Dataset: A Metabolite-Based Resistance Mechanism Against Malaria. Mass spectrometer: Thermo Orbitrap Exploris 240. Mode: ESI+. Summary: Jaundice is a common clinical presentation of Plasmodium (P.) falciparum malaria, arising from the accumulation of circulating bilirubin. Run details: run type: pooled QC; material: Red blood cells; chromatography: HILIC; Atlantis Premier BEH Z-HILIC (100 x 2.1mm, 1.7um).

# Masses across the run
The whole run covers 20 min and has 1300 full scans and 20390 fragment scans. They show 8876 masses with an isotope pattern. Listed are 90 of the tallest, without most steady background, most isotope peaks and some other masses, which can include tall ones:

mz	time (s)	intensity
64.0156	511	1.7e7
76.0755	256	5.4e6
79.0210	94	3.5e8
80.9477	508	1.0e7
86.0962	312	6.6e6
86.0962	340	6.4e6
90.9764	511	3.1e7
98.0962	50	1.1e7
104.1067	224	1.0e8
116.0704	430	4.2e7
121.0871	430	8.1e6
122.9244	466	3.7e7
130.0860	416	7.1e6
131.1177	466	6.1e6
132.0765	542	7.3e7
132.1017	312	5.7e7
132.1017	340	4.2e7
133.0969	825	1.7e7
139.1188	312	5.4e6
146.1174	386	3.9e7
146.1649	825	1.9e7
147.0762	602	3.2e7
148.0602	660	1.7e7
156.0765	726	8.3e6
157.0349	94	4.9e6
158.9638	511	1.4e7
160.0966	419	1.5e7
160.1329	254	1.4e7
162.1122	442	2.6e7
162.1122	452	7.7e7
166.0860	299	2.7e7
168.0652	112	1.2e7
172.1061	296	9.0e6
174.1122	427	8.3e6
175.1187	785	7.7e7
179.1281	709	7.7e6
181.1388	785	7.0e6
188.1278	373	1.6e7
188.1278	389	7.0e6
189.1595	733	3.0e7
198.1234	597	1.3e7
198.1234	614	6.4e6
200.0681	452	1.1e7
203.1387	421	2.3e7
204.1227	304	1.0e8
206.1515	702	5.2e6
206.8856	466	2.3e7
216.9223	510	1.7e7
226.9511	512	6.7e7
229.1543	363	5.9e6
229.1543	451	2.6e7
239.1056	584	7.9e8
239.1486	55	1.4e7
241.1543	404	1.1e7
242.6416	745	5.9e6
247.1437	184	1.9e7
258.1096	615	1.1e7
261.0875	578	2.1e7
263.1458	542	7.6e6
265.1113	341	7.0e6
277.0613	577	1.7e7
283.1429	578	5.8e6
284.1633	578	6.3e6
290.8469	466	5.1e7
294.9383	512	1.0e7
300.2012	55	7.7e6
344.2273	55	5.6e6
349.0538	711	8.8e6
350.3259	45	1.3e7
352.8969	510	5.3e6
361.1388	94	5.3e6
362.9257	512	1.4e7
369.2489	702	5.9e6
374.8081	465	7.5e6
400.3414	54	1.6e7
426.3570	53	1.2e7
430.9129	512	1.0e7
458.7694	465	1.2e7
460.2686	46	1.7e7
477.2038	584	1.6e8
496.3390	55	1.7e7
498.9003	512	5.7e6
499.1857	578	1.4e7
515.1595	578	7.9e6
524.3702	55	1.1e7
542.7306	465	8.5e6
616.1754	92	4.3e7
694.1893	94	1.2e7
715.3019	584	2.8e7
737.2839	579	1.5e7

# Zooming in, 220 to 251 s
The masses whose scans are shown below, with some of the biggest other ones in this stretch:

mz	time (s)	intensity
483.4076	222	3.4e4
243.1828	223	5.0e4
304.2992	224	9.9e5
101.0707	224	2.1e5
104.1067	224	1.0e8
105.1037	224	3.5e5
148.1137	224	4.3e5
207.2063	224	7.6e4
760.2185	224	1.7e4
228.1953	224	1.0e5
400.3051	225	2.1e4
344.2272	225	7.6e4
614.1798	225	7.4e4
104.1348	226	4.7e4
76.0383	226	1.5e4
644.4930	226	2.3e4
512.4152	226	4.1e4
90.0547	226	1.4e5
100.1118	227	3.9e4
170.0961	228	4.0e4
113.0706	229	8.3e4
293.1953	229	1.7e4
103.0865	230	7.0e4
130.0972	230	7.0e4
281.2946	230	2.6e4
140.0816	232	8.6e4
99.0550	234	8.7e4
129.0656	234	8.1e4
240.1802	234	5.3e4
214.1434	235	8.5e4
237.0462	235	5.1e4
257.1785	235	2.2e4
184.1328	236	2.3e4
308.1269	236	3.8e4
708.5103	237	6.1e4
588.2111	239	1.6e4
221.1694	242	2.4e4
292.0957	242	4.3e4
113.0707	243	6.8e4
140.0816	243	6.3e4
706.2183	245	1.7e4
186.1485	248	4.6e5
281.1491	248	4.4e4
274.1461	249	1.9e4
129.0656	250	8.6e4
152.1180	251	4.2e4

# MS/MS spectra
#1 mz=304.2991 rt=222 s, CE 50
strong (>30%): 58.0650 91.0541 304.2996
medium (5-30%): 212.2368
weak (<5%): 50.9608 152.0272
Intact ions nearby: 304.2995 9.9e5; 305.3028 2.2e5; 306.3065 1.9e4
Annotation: The ion is C21H38N+. Estimated probability 1.00. Class: Benzene and substituted derivatives.
Annotated peaks: 58.0650: C3H8N+ | 91.0541: C7H7+ | 212.2368: C14H30N+ (C7H8 lost) | 304.2996: C21H38N+ precursor

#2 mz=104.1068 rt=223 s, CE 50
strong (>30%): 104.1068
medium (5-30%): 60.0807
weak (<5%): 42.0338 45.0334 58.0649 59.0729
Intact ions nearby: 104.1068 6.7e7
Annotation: The ion is C5H14NO+. Estimated probability 1.00. Class: Organonitrogen compounds.
Annotated peaks: 42.0338: C2H4N+ | 45.0334: C2H5O+ (C3H9N lost) | 58.0649: C3H8N+ (C2H6O lost) | 60.0807: C3H10N+ (C2H4O lost) | 104.1068: C5H14NO+ precursor

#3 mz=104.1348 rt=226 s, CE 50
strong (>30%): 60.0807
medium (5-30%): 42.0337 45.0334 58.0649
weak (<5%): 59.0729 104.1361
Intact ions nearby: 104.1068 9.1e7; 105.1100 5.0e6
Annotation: No confident match or formula. The spectrum may be mixed.

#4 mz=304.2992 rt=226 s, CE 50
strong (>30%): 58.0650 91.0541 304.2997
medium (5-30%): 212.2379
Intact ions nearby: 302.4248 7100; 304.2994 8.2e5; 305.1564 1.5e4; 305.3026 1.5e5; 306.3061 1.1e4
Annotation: Benzododecinium, CCCCCCCCCCCC[N+](C)(C)Cc1ccccc1 or a close isomer (C21H38N, [M]+). Estimated probability 0.97. Class: Benzene and substituted derivatives.
Annotated peaks: 58.0650: C3H8N+ | 91.0541: C7H7+ | 212.2379: C14H30N+ (C7H8 lost) | 304.2997: C21H38N+ precursor

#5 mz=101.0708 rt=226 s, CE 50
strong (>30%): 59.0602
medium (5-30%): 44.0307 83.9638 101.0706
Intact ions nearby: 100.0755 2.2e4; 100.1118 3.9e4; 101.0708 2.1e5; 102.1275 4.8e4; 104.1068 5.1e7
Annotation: The ion is C4H9N2O+. Estimated probability 0.99.
Annotated peaks: 59.0602: C2H7N2+ (C2H2O lost) | 101.0706: C4H9N2O+ precursor

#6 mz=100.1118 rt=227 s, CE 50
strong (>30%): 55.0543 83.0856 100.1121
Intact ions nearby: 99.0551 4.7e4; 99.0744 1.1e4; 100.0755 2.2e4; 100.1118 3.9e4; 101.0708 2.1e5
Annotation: The ion is C6H14N+. Estimated probability 1.00.
Annotated peaks: 55.0543: C4H7+ (C2H7N lost) | 83.0856: C6H11+ (NH3 lost) | 100.1121: C6H14N+ precursor

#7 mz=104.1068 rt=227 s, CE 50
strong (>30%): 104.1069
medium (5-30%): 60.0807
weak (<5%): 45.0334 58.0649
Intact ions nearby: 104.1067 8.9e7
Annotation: Choline, C[N+](C)(C)CCO; C5H14NO, [M]+. No standard was run. Estimated probability 0.94. Class: Organonitrogen compounds.
Structure candidates for C5H14NO [M]+, most likely first: Choline, C[N+](C)(C)CCO (0.94) | not listed (0.06)
Annotated peaks: 45.0334: C2H5O+ (C3H9N lost) | 58.0649: C3H8N+ dimethyliminium | 60.0807: C3H10N+ protonated trimethylamine | 104.1069: C5H14NO+ precursor

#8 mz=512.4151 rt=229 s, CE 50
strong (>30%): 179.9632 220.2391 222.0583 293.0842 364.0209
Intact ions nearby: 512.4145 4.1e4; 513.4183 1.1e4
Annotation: Ion formula probably C26H58NO8+. A better scan would help confirm this. Some main peaks are unassigned, so the spectrum may be mixed.

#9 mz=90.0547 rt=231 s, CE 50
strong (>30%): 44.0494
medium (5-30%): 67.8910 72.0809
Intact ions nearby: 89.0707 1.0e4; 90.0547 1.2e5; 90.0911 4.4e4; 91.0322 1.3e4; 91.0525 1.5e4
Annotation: Ion C3H8NO2+, likely [M+H]+ of C3H7NO2; structure open. Estimated probability 0.83.
Structure candidates for C3H7NO2 [M+H]+, most likely first: Alanine, CC(N)C(=O)O (0.14) | Sarcosine, CNCC(=O)O (0.03) | not listed (0.83)
Annotated peaks: 44.0494: C2H6N+ (CH2O2 lost)

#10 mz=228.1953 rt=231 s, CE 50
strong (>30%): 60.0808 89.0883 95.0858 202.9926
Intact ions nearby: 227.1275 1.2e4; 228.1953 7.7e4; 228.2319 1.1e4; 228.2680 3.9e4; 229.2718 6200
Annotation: The ion is C13H26NO2+. Estimated probability 0.93.
Annotated peaks: 60.0808: C3H10N+ | 95.0858: C7H11+

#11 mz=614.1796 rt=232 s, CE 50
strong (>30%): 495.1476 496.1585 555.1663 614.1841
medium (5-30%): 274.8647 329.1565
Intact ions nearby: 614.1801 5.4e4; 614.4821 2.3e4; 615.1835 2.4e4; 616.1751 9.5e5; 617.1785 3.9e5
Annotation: Ranked ion formulas (unconfirmed): C29H32N3O10S+, score 0.13.

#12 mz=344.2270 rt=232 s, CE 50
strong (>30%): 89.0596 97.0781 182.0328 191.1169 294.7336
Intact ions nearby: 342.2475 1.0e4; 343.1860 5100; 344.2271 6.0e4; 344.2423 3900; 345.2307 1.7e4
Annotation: Ion formula probably C14H34NO8+. A better scan would help confirm this. Some main peaks are unassigned, so the spectrum may be mixed.

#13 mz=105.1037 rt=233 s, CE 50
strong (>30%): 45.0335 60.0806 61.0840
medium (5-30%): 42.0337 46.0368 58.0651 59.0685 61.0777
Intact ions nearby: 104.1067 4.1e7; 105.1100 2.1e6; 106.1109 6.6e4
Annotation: By mass alone: 60.0806 C3H10N+, 58.0651 C3H8N+, 45.0335 C2H5O+. The spectrum may be mixed.

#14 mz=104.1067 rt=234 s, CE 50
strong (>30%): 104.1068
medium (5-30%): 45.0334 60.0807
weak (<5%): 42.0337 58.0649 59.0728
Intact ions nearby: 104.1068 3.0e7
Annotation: Choline, C[N+](C)(C)CCO; C5H14NO, [M]+. No standard was run. Estimated probability 0.94. Class: Organonitrogen compounds.
Structure candidates for C5H14NO [M]+, most likely first: Choline, C[N+](C)(C)CCO (0.94) | not listed (0.06)
Annotated peaks: 42.0337: C2H4N+ | 45.0334: C2H5O+ (C3H9N lost) | 58.0649: C3H8N+ dimethyliminium | 60.0807: C3H10N+ protonated trimethylamine | 104.1068: C5H14NO+ precursor

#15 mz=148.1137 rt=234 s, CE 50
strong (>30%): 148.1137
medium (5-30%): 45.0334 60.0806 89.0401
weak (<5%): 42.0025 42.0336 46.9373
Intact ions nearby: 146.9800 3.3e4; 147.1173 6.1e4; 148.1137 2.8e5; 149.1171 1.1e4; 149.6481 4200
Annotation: Mass differences fit C3H9N to 89.0401. By mass alone: 60.0806 C3H10N+, 42.0336 C2H4N+.

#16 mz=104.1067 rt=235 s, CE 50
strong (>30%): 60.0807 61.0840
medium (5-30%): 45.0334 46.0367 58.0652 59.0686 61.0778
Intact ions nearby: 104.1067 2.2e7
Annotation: Choline, C[N+](C)(C)CCO; C5H14NO, [M]+. No standard was run. Some main peaks are unassigned, so the spectrum may be mixed.

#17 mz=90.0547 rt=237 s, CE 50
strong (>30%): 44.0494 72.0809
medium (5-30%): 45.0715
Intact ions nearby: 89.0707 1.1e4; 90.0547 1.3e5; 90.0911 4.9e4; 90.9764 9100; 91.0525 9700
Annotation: Ion C3H8NO2+, likely [M+H]+ of C3H7NO2; structure open. Estimated probability 0.83.
Structure candidates for C3H7NO2 [M+H]+, most likely first: Alanine, CC(N)C(=O)O (0.14) | beta-Alanine, NCCC(=O)O (0.04) | Sarcosine, CNCC(=O)O (0.04) | not listed (0.78)
Annotated peaks: 44.0494: C2H6N+ (CH2O2 lost)

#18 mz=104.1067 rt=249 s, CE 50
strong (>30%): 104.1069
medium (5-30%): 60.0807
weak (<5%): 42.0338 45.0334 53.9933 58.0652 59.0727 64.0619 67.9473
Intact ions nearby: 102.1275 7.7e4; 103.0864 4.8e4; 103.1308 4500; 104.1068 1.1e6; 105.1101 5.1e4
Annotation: Choline, C[N+](C)(C)CCO; C5H14NO, [M]+. No standard was run. Estimated probability 0.94. Class: Organonitrogen compounds.
Structure candidates for C5H14NO [M]+, most likely first: Choline, C[N+](C)(C)CCO (0.94) | not listed (0.06)
Annotated peaks: 42.0338: C2H4N+ | 45.0334: C2H5O+ (C3H9N lost) | 58.0652: C3H8N+ dimethyliminium | 60.0807: C3H10N+ protonated trimethylamine | 104.1069: C5H14NO+ precursor

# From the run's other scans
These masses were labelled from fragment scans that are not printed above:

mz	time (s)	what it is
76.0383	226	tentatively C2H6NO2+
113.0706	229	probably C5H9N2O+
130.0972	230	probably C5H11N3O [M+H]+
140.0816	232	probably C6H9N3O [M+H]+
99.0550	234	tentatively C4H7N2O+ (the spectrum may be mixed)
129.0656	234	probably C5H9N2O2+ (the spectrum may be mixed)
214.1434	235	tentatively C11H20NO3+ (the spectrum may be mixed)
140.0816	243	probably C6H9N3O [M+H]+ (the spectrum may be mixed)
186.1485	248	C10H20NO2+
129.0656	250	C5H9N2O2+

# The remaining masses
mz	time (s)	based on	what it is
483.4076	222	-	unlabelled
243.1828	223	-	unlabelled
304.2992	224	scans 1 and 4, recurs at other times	Benzododecinium or an isomer, C21H38N [M]+, usually a lab contaminant (perhaps background, or a peak's tail)
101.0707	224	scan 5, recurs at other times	C4H9N2O+ (perhaps background, or a peak's tail)
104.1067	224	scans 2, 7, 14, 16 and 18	Choline, C5H14NO [M]+
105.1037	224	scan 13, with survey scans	probably an isotope peak of 104.1067
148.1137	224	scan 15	unlabelled
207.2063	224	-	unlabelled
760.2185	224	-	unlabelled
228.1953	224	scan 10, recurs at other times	C13H26NO2+ (perhaps background, or a peak's tail)
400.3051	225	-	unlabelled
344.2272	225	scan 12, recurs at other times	tentatively C14H34NO8+ (the spectrum may be mixed) (perhaps background, or a peak's tail)
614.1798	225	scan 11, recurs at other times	unlabelled (perhaps background, or a peak's tail)
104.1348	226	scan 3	unlabelled
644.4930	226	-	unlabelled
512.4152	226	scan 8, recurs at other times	tentatively C26H58NO8+ (the spectrum may be mixed) (perhaps background, or a peak's tail)
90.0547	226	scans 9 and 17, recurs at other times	probably C3H7NO2 [M+H]+ (perhaps background, or a peak's tail)
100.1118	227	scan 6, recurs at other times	C6H14N+ (perhaps background, or a peak's tail)
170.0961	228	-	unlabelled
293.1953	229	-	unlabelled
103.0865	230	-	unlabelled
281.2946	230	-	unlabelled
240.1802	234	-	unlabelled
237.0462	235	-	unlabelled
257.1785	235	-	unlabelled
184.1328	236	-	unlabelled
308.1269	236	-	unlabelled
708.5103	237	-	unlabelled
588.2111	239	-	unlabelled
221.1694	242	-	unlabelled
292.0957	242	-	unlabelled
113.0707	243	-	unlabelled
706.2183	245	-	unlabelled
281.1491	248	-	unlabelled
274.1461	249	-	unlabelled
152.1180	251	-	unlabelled